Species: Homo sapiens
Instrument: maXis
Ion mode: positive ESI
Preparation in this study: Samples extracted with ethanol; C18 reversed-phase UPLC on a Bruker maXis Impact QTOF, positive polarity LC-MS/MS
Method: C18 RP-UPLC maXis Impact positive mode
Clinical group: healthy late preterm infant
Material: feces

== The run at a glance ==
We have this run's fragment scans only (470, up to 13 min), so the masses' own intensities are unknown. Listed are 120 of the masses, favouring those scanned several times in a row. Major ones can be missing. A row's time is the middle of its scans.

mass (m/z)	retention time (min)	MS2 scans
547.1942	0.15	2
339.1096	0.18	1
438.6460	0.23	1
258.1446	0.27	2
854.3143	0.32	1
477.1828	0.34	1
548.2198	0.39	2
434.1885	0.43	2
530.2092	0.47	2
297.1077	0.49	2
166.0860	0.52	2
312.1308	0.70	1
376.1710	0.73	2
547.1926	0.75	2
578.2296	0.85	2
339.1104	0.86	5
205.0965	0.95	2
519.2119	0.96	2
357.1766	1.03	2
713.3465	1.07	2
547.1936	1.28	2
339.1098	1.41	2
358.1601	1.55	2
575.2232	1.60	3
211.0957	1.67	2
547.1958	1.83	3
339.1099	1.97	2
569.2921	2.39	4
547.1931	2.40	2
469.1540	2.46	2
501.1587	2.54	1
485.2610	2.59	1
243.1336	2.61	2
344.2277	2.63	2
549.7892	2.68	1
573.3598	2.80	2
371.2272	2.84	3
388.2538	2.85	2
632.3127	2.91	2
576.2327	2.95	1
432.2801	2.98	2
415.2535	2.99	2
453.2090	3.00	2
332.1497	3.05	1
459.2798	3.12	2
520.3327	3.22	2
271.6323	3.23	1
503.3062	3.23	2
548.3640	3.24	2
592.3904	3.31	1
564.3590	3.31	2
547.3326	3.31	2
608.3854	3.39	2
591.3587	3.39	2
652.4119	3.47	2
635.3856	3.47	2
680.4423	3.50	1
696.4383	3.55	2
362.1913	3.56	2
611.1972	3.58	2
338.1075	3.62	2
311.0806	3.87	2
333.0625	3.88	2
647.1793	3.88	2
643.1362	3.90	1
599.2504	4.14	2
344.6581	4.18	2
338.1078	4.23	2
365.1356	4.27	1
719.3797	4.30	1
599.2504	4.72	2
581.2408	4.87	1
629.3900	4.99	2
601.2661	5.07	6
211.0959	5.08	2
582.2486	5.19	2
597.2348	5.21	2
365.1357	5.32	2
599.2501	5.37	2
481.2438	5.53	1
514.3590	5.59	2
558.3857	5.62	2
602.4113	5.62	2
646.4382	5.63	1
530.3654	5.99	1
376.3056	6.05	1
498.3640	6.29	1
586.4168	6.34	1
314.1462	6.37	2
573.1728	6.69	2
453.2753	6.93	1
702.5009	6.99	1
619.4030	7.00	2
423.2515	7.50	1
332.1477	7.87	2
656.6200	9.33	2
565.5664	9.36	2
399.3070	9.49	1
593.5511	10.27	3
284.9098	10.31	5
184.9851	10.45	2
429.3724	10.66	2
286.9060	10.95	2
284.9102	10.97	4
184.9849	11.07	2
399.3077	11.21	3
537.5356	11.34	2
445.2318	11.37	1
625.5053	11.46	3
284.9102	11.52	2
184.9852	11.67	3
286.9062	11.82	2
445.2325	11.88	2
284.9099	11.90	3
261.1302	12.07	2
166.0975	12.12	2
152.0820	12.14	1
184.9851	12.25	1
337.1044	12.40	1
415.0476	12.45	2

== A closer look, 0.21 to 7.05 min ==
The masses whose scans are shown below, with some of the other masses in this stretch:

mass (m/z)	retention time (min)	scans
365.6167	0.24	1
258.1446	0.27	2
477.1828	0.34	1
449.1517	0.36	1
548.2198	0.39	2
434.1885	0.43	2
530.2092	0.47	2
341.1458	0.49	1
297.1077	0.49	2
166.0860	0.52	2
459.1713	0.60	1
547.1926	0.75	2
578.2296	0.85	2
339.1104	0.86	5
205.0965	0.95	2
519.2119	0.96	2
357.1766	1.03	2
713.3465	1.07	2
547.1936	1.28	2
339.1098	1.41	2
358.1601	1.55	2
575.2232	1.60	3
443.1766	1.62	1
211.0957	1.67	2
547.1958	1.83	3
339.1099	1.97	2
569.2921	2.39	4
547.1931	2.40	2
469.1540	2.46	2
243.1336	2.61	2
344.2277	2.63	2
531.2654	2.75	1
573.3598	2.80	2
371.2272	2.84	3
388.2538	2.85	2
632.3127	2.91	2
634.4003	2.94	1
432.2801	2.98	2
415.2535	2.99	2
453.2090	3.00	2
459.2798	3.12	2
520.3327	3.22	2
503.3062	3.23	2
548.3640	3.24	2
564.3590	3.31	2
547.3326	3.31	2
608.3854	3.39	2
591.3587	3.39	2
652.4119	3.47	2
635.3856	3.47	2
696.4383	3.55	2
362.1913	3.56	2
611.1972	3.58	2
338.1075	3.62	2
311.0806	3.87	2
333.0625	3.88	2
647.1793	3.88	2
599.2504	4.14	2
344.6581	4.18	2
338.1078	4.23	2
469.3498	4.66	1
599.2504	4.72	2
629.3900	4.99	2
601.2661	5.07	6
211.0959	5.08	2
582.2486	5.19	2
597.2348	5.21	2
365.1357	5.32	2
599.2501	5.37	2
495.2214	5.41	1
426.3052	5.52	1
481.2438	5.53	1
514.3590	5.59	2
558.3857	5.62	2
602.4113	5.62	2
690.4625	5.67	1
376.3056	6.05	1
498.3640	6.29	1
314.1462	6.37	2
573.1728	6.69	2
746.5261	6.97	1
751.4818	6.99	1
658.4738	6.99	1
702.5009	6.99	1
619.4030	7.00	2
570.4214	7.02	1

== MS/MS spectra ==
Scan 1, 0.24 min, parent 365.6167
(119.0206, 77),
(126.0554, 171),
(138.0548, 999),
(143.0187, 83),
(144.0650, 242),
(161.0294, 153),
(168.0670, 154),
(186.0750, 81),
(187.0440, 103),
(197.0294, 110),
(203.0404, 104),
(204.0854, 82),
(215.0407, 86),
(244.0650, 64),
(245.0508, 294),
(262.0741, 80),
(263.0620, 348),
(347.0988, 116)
Small ions: 144.0650 C6H10NO3+, 138.0548 C7H8NO2+, 126.0554 C6H8NO2+. No formula scored well. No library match.

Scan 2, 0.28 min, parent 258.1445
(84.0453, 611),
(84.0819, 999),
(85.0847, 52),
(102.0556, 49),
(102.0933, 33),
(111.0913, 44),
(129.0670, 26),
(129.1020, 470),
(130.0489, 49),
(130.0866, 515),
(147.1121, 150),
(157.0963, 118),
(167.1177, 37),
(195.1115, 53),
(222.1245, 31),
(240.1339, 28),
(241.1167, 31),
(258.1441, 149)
Losses from the precursor: C5H7NO3 to 129.1020. Small ions: 147.1121 C6H15N2O2+, 130.0866 C6H12NO2+. No formula scored well. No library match.

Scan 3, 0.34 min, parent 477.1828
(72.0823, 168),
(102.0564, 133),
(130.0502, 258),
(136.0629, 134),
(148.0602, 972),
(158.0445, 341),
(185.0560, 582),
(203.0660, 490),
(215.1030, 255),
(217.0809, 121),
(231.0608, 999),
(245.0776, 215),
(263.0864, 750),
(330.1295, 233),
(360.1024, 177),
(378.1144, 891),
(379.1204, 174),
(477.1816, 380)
Peaks explained: 231.0608 C8H11N2O6+, 148.0602 C5H10NO4+. Likely formula C18H28N4O11 ([M+H]+, ion C18H29N4O11+). (p = 0.81).
Structure candidates for C18H28N4O11 [M+H]+, most likely first: 0.06 CC(C)C(N)C(=O)NC(CC(=O)O)C(=O)NC(CC(=O)O)C(=O)NC(CCC(=O)O)C(=O)O (in silico); 0.05 CC(C)C(NC(=O)C(CC(=O)O)NC(=O)C(N)CC(=O)O)C(=O)NC(CCC(=O)O)C(=O)O (in silico); 0.89 other

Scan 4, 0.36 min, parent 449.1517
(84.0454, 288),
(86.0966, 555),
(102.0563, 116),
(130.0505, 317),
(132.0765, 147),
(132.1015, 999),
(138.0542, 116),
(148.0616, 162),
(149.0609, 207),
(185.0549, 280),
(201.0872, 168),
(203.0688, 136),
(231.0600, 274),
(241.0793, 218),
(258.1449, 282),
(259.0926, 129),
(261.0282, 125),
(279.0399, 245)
Small ions: 148.0616 C6H6N5+, 130.0505 C5H8NO3+, 86.0966 C5H12N+. No formula scored well. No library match.

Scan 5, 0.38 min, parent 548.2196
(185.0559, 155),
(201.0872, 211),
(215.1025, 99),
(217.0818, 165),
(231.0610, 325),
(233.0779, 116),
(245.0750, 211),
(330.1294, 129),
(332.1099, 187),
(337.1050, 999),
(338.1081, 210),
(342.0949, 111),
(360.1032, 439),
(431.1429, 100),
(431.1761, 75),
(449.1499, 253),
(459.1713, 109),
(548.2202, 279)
No formula scored well. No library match.

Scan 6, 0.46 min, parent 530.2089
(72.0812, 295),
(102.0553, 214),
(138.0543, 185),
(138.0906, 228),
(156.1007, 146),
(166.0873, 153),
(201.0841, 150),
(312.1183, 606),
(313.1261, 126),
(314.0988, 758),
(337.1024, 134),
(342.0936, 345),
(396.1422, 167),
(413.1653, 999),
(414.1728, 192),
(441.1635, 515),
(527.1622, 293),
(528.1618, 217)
Small ions: 102.0553 C4H8NO2+, 72.0812 C4H10N+. No formula scored well. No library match.

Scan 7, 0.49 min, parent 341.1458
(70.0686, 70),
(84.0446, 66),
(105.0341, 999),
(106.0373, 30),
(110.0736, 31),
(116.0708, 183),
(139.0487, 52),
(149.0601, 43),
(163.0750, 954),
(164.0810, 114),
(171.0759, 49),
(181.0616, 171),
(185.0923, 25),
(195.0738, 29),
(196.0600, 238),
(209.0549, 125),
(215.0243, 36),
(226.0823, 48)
Small ions: 116.0708 C5H10NO2+, 84.0446 C4H6NO+. Ranked ion formulas (unconfirmed): C14H21N4O6+, score 0.09. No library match.

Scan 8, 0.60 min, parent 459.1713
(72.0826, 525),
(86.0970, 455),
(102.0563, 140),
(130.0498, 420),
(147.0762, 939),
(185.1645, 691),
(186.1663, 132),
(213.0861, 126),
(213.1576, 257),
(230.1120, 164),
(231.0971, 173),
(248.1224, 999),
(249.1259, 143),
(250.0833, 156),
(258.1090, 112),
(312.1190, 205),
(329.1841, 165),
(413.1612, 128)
Small ions: 147.0762 C5H11N2O3+, 130.0498 C5H8NO3+, 86.0970 C5H12N+. No formula scored well. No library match.

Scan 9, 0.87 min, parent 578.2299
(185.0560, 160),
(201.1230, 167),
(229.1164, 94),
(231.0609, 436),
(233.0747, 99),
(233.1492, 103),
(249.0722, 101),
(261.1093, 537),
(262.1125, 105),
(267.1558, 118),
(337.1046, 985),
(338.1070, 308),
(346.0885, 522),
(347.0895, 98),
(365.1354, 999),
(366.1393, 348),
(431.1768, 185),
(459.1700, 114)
No formula scored well. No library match.

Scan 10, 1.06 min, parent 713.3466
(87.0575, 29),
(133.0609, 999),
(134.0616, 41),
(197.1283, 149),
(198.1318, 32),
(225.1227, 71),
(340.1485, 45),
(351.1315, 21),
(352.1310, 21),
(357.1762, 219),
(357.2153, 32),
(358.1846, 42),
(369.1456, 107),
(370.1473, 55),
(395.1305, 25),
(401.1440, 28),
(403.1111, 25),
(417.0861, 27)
Best ion formula, uncertain: C30H49N8O12+. This ion alone may not settle the call. (p = 0.65)

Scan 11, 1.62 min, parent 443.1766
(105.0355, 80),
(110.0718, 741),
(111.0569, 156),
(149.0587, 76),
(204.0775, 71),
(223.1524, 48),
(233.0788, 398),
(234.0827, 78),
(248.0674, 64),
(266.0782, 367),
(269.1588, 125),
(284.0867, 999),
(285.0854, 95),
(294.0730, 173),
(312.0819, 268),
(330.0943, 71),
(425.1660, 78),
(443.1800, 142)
Ranked ion formulas (unconfirmed): C18H27N4O9+, score 0.25. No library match.

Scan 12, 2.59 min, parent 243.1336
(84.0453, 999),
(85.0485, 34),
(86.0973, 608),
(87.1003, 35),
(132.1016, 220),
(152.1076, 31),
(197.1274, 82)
Likely formula C11H18N2O4 ([M+H]+, ion C11H19N2O4+). (p = 0.80). Class: Carboxylic acids and derivatives. A better scan would help confirm this.
Structure candidates for C11H18N2O4 [M+H]+, most likely first: 0.21 Pyroglutamylleucine, CC(C)CC(NC(=O)C1CCC(=O)N1)C(=O)O; 0.79 other

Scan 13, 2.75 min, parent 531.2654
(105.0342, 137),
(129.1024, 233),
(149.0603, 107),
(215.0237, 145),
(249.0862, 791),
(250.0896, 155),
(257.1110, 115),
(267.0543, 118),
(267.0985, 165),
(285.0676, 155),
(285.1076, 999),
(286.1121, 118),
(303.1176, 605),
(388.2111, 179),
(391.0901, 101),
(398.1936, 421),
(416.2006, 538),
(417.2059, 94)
Small ions: 129.1024 C6H13N2O+. No formula scored well. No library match.

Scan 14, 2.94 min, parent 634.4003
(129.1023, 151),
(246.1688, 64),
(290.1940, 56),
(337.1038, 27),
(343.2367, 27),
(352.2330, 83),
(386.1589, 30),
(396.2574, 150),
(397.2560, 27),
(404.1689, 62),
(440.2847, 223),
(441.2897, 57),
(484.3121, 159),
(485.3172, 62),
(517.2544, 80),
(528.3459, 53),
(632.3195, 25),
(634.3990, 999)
Small ions: 129.1023 C6H13N2O+. No formula scored well. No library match.

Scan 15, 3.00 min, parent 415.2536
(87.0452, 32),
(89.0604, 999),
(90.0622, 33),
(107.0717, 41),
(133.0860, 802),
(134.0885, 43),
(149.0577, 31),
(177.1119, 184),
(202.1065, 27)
Tentative: Nonaethylene glycol (C18H38O10, [M+H]+), OCCOCCOCCOCCOCCOCCOCCOCCOCCO, or a close isomer. Compound class: Organic oxygen compounds / Organooxygen compounds.

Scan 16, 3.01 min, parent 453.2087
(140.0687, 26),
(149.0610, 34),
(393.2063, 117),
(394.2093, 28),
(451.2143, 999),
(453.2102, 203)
Comes out with scan 15, and together they fit one molecule, C18H38O10, as [M+H]+ there and [M+K]+ here. The ion is then C18H38KO10+.

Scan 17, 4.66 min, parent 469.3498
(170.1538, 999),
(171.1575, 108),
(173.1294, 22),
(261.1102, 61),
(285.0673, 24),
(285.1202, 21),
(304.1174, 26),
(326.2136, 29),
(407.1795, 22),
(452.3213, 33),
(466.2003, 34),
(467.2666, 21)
No formula scored well. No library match.

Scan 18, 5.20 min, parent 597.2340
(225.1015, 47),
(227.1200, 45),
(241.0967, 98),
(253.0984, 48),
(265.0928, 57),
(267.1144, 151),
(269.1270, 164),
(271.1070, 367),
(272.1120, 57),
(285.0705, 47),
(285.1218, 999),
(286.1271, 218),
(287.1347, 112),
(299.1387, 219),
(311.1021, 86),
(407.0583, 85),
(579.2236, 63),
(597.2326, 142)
Likely formula C33H32N4O7 ([M+H]+, ion C33H33N4O7+). (p = 0.79)

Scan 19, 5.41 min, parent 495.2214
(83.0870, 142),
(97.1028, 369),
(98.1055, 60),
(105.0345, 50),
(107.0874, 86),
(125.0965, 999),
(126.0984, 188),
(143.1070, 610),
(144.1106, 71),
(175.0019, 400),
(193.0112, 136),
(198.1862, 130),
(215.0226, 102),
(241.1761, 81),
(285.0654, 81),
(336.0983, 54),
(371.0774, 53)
Small ions: 143.1070 C8H15O2+, 125.0965 C8H13O+. No formula scored well. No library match.

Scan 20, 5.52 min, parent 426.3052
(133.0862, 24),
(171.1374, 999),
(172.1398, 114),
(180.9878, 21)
[M+NH4]+ of C20H40O8; best candidate, uncertain: CCCCCCCC(=O)OCCOCCOCCOCCOCCOCCO. (p = 0.51). Class: Fatty Acyls.
Structure candidates for C20H40O8 [M+NH4]+, most likely first: 0.51 CCCCCCCC(=O)OCCOCCOCCOCCOCCOCCO; 0.49 other

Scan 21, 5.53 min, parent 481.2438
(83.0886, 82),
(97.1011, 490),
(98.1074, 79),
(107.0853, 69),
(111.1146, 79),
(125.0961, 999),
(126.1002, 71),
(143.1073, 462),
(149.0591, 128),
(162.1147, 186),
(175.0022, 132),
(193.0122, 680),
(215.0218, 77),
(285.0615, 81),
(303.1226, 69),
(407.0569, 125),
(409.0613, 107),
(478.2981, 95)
Small ions: 143.1073 C8H15O2+, 125.0961 C8H13O+, 107.0853 C8H11+, 97.1011 C7H13+. Ranked ion formulas (unconfirmed): C26H33N4O5+, score 0.11. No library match.

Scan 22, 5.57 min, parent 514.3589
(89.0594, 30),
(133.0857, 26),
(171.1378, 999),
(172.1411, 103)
[M+NH4]+ of C24H48O10; best candidate, uncertain: CCCCCCCC(=O)OCCOCCOCCOCCOCCOCCOCCOCCO. (p = 0.69). Class: Fatty Acyls.
Structure candidates for C24H48O10 [M+NH4]+, most likely first: 0.69 CCCCCCCC(=O)OCCOCCOCCOCCOCCOCCOCCOCCO; 0.31 other

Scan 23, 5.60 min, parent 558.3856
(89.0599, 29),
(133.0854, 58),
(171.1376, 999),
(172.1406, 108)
[M+NH4]+ of C26H52O11, probably CCCCCCCC(=O)OCCOCCOCCOCCOCCOCCOCCOCCOCCO. (p = 0.74). Class: Fatty Acyls.
Structure candidates for C26H52O11 [M+NH4]+, most likely first: 0.74 CCCCCCCC(=O)OCCOCCOCCOCCOCCOCCOCCOCCOCCO; 0.05 CCCCC(CC)C(=O)OCCOCCOCCOCCOCCOCCOCCOCCOCCO; 0.21 other

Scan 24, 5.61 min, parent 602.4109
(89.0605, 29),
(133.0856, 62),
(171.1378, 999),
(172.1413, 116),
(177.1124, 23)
[M+NH4]+ of C28H56O12; best candidate, uncertain: CCCCCCCC(=O)OCCOCCOCCOCCOCCOCCOCCOCCOCCOCCO. (p = 0.58).
Structure candidates for C28H56O12 [M+NH4]+, most likely first: 0.58 CCCCCCCC(=O)OCCOCCOCCOCCOCCOCCOCCOCCOCCOCCO; 0.19 CCCCC(CC)C(=O)OCCOCCOCCOCCOCCOCCOCCOCCOCCOCCO; 0.23 other

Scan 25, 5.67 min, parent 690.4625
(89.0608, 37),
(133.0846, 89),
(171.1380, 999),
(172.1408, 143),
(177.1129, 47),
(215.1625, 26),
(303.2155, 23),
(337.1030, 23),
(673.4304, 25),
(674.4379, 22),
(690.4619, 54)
Fragments: 177.1129 C8H17O4+, 171.1380 C10H19O2+. [M+NH4]+ of C32H64O14, probably CCCCCCCC(=O)OCCOCCOCCOCCOCCOCCOCCOCCOCCOCCOCCOCCO. (p = 0.78). Class: Fatty Acyls.
Structure candidates for C32H64O14 [M+NH4]+, most likely first: 0.78 CCCCCCCC(=O)OCCOCCOCCOCCOCCOCCOCCOCCOCCOCCOCCOCCO; 0.22 other

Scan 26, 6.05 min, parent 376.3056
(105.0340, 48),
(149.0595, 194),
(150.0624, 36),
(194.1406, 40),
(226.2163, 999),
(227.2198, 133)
[M+H]+ of C20H41NO5; a weak lead is CCCCCCCCCCCC(=O)NCCOCCOCCOCCO or something close to it. (p = 0.64) Class: Carboxylic acids and derivatives.

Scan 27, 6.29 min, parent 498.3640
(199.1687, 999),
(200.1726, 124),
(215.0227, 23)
[M+NH4]+ of C24H48O9, probably CCCCCCCCCC(=O)OCCOCCOCCOCCOCCOCCOCCO. (p = 0.71). Class: Fatty Acyls.
Structure candidates for C24H48O9 [M+NH4]+, most likely first: 0.71 CCCCCCCCCC(=O)OCCOCCOCCOCCOCCOCCOCCO; 0.29 other

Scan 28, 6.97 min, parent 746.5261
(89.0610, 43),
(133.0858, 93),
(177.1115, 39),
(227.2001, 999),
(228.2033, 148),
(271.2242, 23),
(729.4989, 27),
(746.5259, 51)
Peaks explained: 227.2001 C14H27O2+, 133.0858 C6H13O3+. [M+NH4]+ of C36H72O14; probably CCCCCCCCCCCC(=O)OCCOCCOCCOCCOCCOCCOCCOCCOCCOCCOCCOCCO or a near isomer. (p = 0.72) Class: Fatty Acyls.

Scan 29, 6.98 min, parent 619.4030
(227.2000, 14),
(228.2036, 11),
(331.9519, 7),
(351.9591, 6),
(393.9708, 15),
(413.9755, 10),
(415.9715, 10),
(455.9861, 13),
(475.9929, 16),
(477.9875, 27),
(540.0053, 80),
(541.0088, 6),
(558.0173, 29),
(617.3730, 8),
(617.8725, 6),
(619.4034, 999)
Best ion formula, uncertain: C30H60NaO11+.

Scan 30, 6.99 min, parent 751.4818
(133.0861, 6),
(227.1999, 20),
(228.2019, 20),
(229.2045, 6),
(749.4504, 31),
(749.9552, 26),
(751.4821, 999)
Elutes with scan 28, and the two masses fit one molecule, C36H72O14, as [M+NH4]+ there and [M+Na]+ here. The ion is then C36H72NaO14+.

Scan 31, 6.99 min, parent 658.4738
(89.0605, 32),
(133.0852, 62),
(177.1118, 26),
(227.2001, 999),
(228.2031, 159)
[M+NH4]+ of C32H64O12; probably CCCCCCCCCCCC(=O)OCCOCCOCCOCCOCCOCCOCCOCCOCCOCCO or a near isomer. (p = 0.75) Class: Fatty Acyls.

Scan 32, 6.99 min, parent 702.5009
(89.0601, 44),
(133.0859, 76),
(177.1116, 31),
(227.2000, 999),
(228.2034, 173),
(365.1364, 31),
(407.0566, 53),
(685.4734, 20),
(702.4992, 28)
Fragments: 227.2000 C14H27O2+, 133.0859 C6H13O3+, 89.0601 C4H9O2+. [M+NH4]+ of C34H68O13; probably CCCCCCCCCCCC(=O)OCCOCCOCCOCCOCCOCCOCCOCCOCCOCCOCCO or a near isomer. (p = 0.75) Class: Fatty Acyls.

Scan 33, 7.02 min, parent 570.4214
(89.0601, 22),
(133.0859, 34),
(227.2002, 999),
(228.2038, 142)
[M+NH4]+ of C28H56O10; probably CCCCCCCCCCCC(=O)OCCOCCOCCOCCOCCOCCOCCOCCO or a near isomer. (p = 0.76) Class: Fatty Acyls.

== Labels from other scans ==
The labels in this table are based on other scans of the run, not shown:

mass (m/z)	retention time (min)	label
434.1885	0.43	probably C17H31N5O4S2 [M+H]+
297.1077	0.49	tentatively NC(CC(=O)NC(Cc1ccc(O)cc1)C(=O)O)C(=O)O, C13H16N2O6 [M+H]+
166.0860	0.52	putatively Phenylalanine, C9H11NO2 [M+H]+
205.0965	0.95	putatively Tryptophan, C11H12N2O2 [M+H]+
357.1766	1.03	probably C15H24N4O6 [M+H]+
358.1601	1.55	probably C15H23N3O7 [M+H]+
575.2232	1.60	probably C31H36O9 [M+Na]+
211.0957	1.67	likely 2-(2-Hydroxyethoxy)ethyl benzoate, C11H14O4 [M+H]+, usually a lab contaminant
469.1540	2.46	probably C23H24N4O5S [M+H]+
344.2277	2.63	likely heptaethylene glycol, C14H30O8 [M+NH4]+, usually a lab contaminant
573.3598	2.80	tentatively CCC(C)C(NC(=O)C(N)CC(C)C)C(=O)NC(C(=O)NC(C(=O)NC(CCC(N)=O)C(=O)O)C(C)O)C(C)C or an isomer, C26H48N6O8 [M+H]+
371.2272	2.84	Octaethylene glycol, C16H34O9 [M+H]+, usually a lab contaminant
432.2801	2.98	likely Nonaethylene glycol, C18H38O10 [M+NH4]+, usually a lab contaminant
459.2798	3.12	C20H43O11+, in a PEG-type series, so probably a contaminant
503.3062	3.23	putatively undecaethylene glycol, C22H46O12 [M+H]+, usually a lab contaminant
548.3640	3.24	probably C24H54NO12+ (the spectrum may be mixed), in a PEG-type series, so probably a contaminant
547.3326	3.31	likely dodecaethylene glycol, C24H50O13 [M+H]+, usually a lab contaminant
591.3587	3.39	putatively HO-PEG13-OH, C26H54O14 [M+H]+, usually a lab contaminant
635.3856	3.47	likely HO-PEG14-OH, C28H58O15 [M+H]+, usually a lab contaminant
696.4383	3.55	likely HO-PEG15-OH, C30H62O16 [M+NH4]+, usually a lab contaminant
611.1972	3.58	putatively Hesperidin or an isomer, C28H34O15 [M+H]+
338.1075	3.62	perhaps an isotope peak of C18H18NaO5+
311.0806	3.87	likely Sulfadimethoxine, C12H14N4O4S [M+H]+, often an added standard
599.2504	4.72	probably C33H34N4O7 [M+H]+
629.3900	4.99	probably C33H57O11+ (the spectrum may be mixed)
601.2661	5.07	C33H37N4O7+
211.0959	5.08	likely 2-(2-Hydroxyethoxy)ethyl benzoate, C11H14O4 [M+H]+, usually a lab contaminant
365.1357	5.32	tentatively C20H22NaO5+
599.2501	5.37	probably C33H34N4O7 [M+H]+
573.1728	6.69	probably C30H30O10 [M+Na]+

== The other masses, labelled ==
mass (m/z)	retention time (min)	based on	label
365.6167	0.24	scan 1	unknown
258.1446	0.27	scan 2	unknown
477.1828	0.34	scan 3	probably C18H28N4O11 [M+H]+
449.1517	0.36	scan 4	unknown
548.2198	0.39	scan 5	unknown
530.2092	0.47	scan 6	unknown
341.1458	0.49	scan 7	unknown
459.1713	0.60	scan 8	unknown
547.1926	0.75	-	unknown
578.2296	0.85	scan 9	unknown
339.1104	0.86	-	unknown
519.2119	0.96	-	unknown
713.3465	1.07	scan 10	tentatively C30H49N8O12+
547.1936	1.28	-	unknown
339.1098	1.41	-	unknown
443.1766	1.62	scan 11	unknown
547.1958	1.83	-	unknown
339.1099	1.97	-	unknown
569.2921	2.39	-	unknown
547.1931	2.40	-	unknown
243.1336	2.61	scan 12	probably C11H18N2O4 [M+H]+
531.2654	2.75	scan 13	unknown
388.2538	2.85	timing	probably [M+NH4]+ of the molecule that gives 371.2272 (Octaethylene glycol), usually a lab contaminant
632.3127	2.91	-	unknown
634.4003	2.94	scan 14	unknown
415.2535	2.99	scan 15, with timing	probably [M+H]+ of the molecule that gives 432.2801 (likely Nonaethylene glycol), usually a lab contaminant
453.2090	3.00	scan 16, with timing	probably [M+K]+ of the molecule that gives 432.2801 (likely Nonaethylene glycol), usually a lab contaminant
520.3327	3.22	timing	probably [M+NH4]+ of the molecule that gives 503.3062 (putatively undecaethylene glycol), usually a lab contaminant
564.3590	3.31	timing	probably [M+NH4]+ of the molecule that gives 547.3326 (likely dodecaethylene glycol), usually a lab contaminant
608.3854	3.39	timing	probably [M+NH4]+ of the molecule that gives 591.3587 (putatively HO-PEG13-OH), usually a lab contaminant
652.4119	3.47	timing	probably [M+NH4]+ of the molecule that gives 635.3856 (likely HO-PEG14-OH), usually a lab contaminant
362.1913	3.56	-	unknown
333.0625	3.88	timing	probably [M+Na]+ of the molecule that gives 311.0806 (likely Sulfadimethoxine), often an added standard
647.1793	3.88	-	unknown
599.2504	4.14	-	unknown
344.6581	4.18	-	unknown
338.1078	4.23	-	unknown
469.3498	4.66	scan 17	unknown
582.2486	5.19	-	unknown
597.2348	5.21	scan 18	probably C33H32N4O7 [M+H]+
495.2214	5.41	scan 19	unknown
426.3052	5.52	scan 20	tentatively CCCCCCCC(=O)OCCOCCOCCOCCOCCOCCO, C20H40O8 [M+NH4]+, usually a lab contaminant
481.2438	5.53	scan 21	unknown
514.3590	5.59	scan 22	tentatively CCCCCCCC(=O)OCCOCCOCCOCCOCCOCCOCCOCCO, C24H48O10 [M+NH4]+, usually a lab contaminant
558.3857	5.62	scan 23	likely CCCCCCCC(=O)OCCOCCOCCOCCOCCOCCOCCOCCOCCO, C26H52O11 [M+NH4]+, usually a lab contaminant
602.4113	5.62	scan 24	tentatively CCCCCCCC(=O)OCCOCCOCCOCCOCCOCCOCCOCCOCCOCCO, C28H56O12 [M+NH4]+, usually a lab contaminant
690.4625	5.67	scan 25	likely CCCCCCCC(=O)OCCOCCOCCOCCOCCOCCOCCOCCOCCOCCOCCOCCO, C32H64O14 [M+NH4]+, usually a lab contaminant
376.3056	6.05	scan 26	tentatively CCCCCCCCCCCC(=O)NCCOCCOCCOCCO or an isomer, C20H41NO5 [M+H]+, usually a lab contaminant
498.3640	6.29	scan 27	likely CCCCCCCCCC(=O)OCCOCCOCCOCCOCCOCCOCCO, C24H48O9 [M+NH4]+, usually a lab contaminant
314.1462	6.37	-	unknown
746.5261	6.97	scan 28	likely CCCCCCCCCCCC(=O)OCCOCCOCCOCCOCCOCCOCCOCCOCCOCCOCCOCCO or an isomer, C36H72O14 [M+NH4]+, usually a lab contaminant
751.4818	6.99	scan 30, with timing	probably [M+Na]+ of the molecule that gives 746.5261 (C36H72O14), usually a lab contaminant
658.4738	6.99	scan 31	likely CCCCCCCCCCCC(=O)OCCOCCOCCOCCOCCOCCOCCOCCOCCOCCO or an isomer, C32H64O12 [M+NH4]+, usually a lab contaminant
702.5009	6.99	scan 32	likely CCCCCCCCCCCC(=O)OCCOCCOCCOCCOCCOCCOCCOCCOCCOCCOCCO or an isomer, C34H68O13 [M+NH4]+, usually a lab contaminant
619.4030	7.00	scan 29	tentatively C30H60NaO11+
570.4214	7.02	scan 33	likely CCCCCCCCCCCC(=O)OCCOCCOCCOCCOCCOCCOCCOCCO or an isomer, C28H56O10 [M+NH4]+, usually a lab contaminant

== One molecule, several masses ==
- At 2.84 min, 2 masses probably come from one molecule, Octaethylene glycol (C16H34O9), usually a lab contaminant: 371.2272 [M+H]+ and 388.2538 [M+NH4]+.
- At 2.98 min, 3 masses probably come from one molecule, likely Nonaethylene glycol (C18H38O10), usually a lab contaminant: 432.2801 [M+NH4]+, 415.2535 [M+H]+ and 453.2090 [M+K]+.
- At 3.23 min, 2 masses probably come from one molecule, putatively undecaethylene glycol (C22H46O12), usually a lab contaminant: 503.3062 [M+H]+ and 520.3327 [M+NH4]+.
- At 3.31 min, 2 masses probably come from one molecule, likely dodecaethylene glycol (C24H50O13), usually a lab contaminant: 547.3326 [M+H]+ and 564.3590 [M+NH4]+.
- At 3.39 min, 2 masses probably come from one molecule, putatively HO-PEG13-OH (C26H54O14), usually a lab contaminant: 591.3587 [M+H]+ and 608.3854 [M+NH4]+.
- At 3.47 min, 2 masses probably come from one molecule, likely HO-PEG14-OH (C28H58O15), usually a lab contaminant: 635.3856 [M+H]+ and 652.4119 [M+NH4]+.
- At 3.87 min, 2 masses probably come from one molecule, likely Sulfadimethoxine (C12H14N4O4S), often an added standard: 311.0806 [M+H]+ and 333.0625 [M+Na]+.
- At 6.97 min, 2 masses probably come from one molecule, likely CCCCCCCCCCCC(=O)OCCOCCOCCOCCOCCOCCOCCOCCOCCOCCOCCOCCO or an isomer (C36H72O14), usually a lab contaminant: 746.5261 [M+NH4]+ and 751.4818 [M+Na]+.